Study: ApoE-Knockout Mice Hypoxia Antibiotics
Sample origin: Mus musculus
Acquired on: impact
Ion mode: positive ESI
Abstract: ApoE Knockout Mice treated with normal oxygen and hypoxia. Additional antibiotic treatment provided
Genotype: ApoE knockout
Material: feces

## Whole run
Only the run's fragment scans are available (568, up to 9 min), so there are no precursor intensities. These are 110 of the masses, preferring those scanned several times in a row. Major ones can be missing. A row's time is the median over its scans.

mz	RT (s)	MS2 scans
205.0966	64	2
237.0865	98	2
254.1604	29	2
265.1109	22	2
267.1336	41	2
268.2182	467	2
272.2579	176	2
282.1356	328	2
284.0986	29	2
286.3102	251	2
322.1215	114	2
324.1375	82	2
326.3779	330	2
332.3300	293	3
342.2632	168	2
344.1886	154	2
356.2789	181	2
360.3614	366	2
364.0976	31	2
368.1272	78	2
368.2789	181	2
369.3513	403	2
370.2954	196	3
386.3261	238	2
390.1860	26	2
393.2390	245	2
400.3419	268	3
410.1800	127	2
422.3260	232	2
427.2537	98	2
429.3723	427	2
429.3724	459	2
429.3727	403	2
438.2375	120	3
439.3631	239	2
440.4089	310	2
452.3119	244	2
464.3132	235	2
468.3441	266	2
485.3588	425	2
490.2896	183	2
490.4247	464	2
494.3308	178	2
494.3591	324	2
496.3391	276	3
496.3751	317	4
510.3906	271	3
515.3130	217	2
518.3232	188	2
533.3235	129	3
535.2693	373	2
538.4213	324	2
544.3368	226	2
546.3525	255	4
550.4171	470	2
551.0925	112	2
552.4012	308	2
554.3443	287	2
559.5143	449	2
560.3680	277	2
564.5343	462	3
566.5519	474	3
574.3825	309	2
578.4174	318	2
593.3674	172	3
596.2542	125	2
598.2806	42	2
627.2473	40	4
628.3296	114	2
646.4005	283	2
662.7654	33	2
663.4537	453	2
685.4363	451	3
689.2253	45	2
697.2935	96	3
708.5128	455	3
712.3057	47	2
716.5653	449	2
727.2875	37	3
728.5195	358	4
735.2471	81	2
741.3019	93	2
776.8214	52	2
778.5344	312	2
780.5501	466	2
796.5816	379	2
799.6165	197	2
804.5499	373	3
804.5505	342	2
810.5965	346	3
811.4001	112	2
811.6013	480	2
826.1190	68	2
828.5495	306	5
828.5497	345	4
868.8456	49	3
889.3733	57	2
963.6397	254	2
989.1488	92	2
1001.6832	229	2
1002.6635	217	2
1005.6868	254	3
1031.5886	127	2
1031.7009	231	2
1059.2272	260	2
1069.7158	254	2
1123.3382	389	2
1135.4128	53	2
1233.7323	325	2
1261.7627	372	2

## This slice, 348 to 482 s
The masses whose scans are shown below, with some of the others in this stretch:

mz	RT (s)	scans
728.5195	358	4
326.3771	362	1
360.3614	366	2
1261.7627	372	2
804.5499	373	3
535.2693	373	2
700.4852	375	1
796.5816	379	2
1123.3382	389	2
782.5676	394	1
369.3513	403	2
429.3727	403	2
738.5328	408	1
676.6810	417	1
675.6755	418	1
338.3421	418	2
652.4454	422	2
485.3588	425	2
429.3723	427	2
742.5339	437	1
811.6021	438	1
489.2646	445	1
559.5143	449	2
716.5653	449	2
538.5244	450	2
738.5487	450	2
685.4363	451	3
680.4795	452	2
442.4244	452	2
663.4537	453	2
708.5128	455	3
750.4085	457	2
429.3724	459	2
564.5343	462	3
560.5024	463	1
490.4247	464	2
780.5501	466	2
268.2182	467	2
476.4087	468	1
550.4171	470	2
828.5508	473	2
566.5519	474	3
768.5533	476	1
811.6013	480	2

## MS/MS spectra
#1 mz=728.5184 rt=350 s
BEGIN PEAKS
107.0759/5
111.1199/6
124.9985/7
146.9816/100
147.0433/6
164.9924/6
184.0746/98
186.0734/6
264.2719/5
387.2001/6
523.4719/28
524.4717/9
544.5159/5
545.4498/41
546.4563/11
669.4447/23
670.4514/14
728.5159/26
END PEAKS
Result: Best ion formula, uncertain: C38H76NNaO8P+. Estimated probability 0.75.
Peak formulas, by exact mass: 728.5159 precursor; 669.4447 C35H67NaO8P+ (loss of C3H9N); 186.0734 C6H13NNaO4+; 164.9924 C2H7NaO5P+; 147.0433 C9H7O2+; 146.9816 C2H5NaO4P+

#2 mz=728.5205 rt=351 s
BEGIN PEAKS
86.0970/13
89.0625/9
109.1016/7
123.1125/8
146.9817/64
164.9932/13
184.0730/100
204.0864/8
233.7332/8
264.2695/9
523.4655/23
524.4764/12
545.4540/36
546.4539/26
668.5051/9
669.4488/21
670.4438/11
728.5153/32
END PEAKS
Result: Probably PC 32:3, C40H74NO8P, as [M+H]+. Estimated probability 0.76.
Peak formulas, by exact mass: 728.5153 precursor; 670.4438 C36H65NO8P+ (loss of C4H10); 669.4488 C37H66O8P+ (loss of C3H9N); 546.4539 C34H60NO4+; 545.4540 C35H61O4+; 264.2695 C18H34N+; 204.0864 C8H14NO5+; 184.0730 C5H15NO4P+; 109.1016 C8H13+; 86.0970 C5H12N+

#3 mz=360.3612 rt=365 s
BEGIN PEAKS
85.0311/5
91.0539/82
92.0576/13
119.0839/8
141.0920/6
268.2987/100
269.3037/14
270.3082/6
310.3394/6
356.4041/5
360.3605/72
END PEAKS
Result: Formula candidates: C25H46N+, score 0.69. Under C25H46N+: fragments: 268.2987 C18H38N+, 91.0539 C7H7+. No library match.

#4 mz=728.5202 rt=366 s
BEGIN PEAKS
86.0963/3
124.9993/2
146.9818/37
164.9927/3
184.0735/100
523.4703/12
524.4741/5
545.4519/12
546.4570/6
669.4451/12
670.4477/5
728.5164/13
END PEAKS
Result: Best ion formula, uncertain: C38H76NNaO8P+. Estimated probability 0.87. Class: Glycerophospholipids.
Peak formulas, by exact mass: 728.5164 precursor; 669.4451 C35H67NaO8P+ (loss of C3H9N); 545.4519 C33H62NaO4+; 146.9818 C2H5NaO4P+

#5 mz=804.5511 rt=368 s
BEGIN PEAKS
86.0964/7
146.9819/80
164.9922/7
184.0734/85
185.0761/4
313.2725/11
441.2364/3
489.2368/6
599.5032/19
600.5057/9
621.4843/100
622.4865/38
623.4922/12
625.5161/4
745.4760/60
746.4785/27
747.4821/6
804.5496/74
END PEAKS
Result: Tentatively the lipid PC 36:4 (C44H80NO8P, [M+Na]+). Estimated probability 0.61.
Peak formulas, by exact mass: 804.5496 precursor; 745.4760 C41H71NaO8P+ (loss of C3H9N); 489.2368 C25H39NaO6P+; 313.2725 C19H37O3+; 164.9922 C2H7NaO5P+; 146.9819 C2H5NaO4P+; 86.0964 C5H12N+

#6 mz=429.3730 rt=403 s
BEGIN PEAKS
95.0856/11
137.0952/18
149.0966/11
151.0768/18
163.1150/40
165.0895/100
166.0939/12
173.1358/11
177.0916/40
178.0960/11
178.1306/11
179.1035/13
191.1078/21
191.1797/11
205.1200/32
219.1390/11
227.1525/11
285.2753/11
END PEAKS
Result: Ion formula C29H49O2+; adduct and structure open.

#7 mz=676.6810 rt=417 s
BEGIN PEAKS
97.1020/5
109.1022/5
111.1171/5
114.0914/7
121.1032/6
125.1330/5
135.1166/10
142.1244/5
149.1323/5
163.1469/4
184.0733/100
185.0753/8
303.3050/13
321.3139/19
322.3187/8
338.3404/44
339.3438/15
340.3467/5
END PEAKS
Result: Low-mass fragments fit 149.1323 C11H17+, 135.1166 C10H15+, 114.0914 C6H12NO+, 97.1020 C7H13+. Formula: undetermined. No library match.

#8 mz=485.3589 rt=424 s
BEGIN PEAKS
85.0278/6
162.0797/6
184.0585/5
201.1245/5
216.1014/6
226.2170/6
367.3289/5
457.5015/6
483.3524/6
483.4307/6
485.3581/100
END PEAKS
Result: Best ion formula, uncertain: C29H50NaO4+. Another ion of the same compound would help confirm this.

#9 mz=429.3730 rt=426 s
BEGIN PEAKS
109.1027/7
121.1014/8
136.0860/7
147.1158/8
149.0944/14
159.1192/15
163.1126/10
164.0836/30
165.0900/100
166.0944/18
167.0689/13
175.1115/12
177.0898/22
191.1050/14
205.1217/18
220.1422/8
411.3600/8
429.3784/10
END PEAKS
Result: Ion formula C29H49O2+; adduct and structure open. A better scan would help confirm this. Estimated probability 0.97.
Peak formulas, by exact mass: 411.3600 C29H47O+ (loss of H2O); 205.1217 C13H17O2+; 177.0898 C11H13O2+; 175.1115 C12H15O+; 165.0900 C10H13O2+; 164.0836 C10H12O2+•; 147.1158 C11H15+; 121.1014 C9H13+

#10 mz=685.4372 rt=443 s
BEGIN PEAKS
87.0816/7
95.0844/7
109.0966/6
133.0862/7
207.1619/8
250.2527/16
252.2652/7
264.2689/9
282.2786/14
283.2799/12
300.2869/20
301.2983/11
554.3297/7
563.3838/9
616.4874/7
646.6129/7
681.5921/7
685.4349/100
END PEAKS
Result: Best ion formula, uncertain: C42H63NaO4P+. Another ion of the same compound would help confirm this.

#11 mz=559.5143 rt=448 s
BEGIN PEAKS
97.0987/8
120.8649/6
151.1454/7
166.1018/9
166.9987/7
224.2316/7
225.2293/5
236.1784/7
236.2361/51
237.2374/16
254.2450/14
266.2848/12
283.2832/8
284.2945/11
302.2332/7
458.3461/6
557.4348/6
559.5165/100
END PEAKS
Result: Best ion formula, uncertain: C34H68N2NaO2+. Another ion of the same compound would help confirm this.

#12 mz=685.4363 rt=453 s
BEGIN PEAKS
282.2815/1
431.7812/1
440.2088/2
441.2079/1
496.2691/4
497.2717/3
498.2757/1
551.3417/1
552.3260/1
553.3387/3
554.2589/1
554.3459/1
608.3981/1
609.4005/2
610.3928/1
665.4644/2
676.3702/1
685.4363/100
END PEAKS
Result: Best ion formula, uncertain: C42H63NaO4P+. Another ion of the same compound would help confirm this.

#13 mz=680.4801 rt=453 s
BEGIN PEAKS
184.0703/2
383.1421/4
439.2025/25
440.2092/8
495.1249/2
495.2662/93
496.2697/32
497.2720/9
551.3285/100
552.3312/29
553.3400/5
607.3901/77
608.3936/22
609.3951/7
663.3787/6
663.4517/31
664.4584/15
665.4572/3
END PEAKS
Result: [M+NH4]+ of C42H63O4P, probably Tris(2,4-di-tert-butylphenyl)phosphate, CC(C)(C)c1ccc(OP(=O)(Oc2ccc(C(C)(C)C)cc2C(C)(C)C)Oc2ccc(C(C)(C)C)cc2C(C)(C)C)c(C(C)(C)C)c1. Estimated probability 0.80.
Possible structures for C42H63O4P [M+NH4]+ (probability): Tris(2,4-di-tert-butylphenyl)phosphate, CC(C)(C)c1ccc(OP(=O)(Oc2ccc(C(C)(C)C)cc2C(C)(C)C)Oc2ccc(C(C)(C)C)cc2C(C)(C)C)c(C(C)(C)C)c1 (0.80); none of these (0.20)
Peak formulas, by exact mass: 664.4584 C42H65O4P+•; 663.4517 C42H64O4P+ (loss of NH3); 607.3901 C38H56O4P+ (loss of C4H11N); 553.3400 C34H50O4P+; 551.3285 C34H48O4P+; 495.2662 C30H40O4P+; 439.2025 C26H32O4P+

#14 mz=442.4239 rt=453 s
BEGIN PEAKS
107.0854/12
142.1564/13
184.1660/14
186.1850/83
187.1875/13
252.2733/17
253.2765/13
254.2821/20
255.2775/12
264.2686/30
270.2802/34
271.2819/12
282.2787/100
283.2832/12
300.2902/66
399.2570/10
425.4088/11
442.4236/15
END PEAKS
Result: Best ion formula, uncertain: C27H56NO3+. Estimated probability 0.80.
Peak formulas, by exact mass: 442.4236 precursor; 300.2902 C18H38NO2+; 282.2787 C18H36NO+; 270.2802 C17H36NO+; 186.1850 C11H24NO+; 107.0854 C8H11+

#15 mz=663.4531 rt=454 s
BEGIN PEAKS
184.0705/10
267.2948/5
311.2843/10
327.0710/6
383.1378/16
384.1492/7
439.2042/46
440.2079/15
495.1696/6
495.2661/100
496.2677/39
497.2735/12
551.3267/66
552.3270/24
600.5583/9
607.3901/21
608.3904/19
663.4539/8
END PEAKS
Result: Elutes with scan 13, and the two masses fit one molecule, C42H63O4P, as [M+NH4]+ there and [M+H]+ here. Tentatively Tris(2,4-di-tert-butylphenyl)phosphate, CC(C)(C)c1ccc(OP(=O)(Oc2ccc(C(C)(C)C)cc2C(C)(C)C)Oc2ccc(C(C)(C)C)cc2C(C)(C)C)c(C(C)(C)C)c1 (C42H63O4P, [M+H]+). Estimated probability 0.51.
Possible structures for C42H63O4P [M+H]+ (probability): Tris(2,4-di-tert-butylphenyl)phosphate, CC(C)(C)c1ccc(OP(=O)(Oc2ccc(C(C)(C)C)cc2C(C)(C)C)Oc2ccc(C(C)(C)C)cc2C(C)(C)C)c(C(C)(C)C)c1 (0.51); none of these (0.49)
Peak formulas, by exact mass: 663.4539 precursor; 607.3901 C38H56O4P+ (loss of C4H8); 551.3267 C34H48O4P+; 495.2661 C30H40O4P+; 439.2042 C26H32O4P+

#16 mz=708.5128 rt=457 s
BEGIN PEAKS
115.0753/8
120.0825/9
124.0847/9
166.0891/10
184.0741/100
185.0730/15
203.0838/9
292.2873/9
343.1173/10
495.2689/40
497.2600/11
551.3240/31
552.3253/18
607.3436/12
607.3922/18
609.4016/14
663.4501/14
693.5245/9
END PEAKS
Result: Tentatively the lipid PS O-31:0 (C37H74NO9P, [M+H]+). A better scan would help confirm this. Estimated probability 0.66.
Peak formulas, by exact mass: 495.2689 C23H44O9P+; 203.0838 C9H16O3P+; 184.0741 C5H15NO4P+; 115.0753 C6H11O2+

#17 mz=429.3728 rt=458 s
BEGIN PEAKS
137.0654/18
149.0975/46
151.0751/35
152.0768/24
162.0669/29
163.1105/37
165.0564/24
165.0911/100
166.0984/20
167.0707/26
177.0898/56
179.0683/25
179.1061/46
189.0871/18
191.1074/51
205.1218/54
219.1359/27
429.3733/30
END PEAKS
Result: Best ion formula, uncertain: C29H49O2+. Estimated probability 0.58.
Peak formulas, by exact mass: 429.3733 precursor; 205.1218 C13H17O2+; 191.1074 C12H15O2+; 179.1061 C11H15O2+; 177.0898 C11H13O2+; 166.0984 C10H14O2+•; 165.0911 C10H13O2+; 163.1105 C11H15O+; 162.0669 C10H10O2+•; 151.0751 C9H11O2+

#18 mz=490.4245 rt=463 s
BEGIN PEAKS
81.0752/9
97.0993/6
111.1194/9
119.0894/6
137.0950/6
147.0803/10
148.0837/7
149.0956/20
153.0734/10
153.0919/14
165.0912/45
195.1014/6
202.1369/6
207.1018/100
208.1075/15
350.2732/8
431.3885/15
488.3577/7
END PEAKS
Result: [M+NH4]+ of C31H52O3; a weak lead is alpha-TOCHOPHERYL ACETATE, CC(=O)Oc1c(C)c(C)c2c(c1C)CCC(C)(CCCC(C)CCCC(C)CCCC(C)C)O2 or something close to it. Estimated probability 0.59.
Peak formulas, by exact mass: 431.3885 C29H51O2+ (loss of C2H5NO); 207.1018 C12H15O3+; 195.1014 C11H15O3+; 165.0912 C10H13O2+; 149.0956 C10H13O+; 147.0803 C10H11O+; 137.0950 C9H13O+

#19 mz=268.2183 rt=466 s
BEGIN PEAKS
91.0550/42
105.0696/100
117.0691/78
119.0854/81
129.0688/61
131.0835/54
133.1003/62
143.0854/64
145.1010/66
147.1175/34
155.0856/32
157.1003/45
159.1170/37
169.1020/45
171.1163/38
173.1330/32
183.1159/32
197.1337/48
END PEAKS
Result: Formula: undetermined. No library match.

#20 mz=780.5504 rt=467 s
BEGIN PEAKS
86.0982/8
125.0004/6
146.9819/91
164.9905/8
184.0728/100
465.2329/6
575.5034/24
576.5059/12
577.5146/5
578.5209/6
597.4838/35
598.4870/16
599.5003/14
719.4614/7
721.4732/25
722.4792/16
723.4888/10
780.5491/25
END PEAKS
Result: Best ion formula, uncertain: C42H80NNaO8P+. Estimated probability 0.62. Class: Glycerophospholipids.
Peak formulas, by exact mass: 780.5491 precursor; 723.4888 C39H73NaO8P+ (loss of C3H7N); 721.4732 C39H71NaO8P+ (loss of C3H9N); 577.5146 C35H70NaO4+; 146.9819 C2H5NaO4P+

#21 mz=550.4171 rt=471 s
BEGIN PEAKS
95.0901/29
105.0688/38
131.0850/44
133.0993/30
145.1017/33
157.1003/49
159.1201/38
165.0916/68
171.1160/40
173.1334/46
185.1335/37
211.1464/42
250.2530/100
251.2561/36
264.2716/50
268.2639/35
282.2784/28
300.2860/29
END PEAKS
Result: Low-mass fragments fit 171.1160 C13H15+, 165.0916 C10H13O2+, 157.1003 C12H13+, 145.1017 C11H13+, 131.0850 C10H11+. Formula: undetermined. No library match.

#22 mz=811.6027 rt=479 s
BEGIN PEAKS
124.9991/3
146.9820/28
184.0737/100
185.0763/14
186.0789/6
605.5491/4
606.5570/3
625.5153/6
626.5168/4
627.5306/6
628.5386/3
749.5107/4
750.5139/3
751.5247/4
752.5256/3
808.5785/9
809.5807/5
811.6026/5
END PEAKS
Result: Probably PC 38:4, C46H84NO8P, as [M+H]+. What was isolated is the M+1 isotope of that ion. Estimated probability 0.78.

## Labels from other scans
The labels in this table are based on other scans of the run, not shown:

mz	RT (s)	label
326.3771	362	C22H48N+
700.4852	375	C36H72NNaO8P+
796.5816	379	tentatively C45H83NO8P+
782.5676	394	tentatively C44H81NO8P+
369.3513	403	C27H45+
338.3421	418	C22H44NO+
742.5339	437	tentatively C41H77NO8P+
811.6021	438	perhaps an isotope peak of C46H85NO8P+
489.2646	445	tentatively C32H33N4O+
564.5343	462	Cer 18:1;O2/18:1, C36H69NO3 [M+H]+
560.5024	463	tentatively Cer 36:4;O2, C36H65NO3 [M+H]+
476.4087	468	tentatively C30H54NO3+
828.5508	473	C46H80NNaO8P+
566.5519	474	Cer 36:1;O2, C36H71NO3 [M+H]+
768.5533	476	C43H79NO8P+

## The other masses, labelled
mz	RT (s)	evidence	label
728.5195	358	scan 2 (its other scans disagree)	likely PC 32:3, C40H74NO8P [M+H]+
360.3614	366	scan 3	no label
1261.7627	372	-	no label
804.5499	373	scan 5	tentatively PC 36:4, C44H80NO8P [M+Na]+
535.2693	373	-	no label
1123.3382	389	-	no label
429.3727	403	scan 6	probably C29H49O2+
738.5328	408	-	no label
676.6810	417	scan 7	no label
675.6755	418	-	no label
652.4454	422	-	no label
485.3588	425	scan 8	tentatively C29H50NaO4+
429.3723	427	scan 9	probably C29H49O2+
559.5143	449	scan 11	tentatively C34H68N2NaO2+
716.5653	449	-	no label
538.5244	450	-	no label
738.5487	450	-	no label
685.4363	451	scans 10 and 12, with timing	probably [M+Na]+ of the molecule that gives 680.4795 (likely Tris(2,4-di-tert-butylphenyl)phosphate), usually a lab contaminant
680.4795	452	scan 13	likely Tris(2,4-di-tert-butylphenyl)phosphate, C42H63O4P [M+NH4]+, usually a lab contaminant
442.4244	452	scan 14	tentatively C27H56NO3+
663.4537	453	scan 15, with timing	probably [M+H]+ of the molecule that gives 680.4795 (likely Tris(2,4-di-tert-butylphenyl)phosphate), usually a lab contaminant
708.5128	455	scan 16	tentatively PS O-31:0, C37H74NO9P [M+H]+
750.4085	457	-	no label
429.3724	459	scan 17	tentatively C29H49O2+
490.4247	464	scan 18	tentatively alpha-TOCHOPHERYL ACETATE or an isomer, C31H52O3 [M+NH4]+
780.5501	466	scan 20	tentatively C42H80NNaO8P+
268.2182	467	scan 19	no label
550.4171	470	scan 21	no label
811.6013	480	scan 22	perhaps an isotope peak of C46H85NO8P+

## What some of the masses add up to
- At 452 s, 3 masses probably come from one molecule, likely Tris(2,4-di-tert-butylphenyl)phosphate (C42H63O4P), usually a lab contaminant: 680.4795 [M+NH4]+, 663.4537 [M+H]+ and 685.4363 [M+Na]+.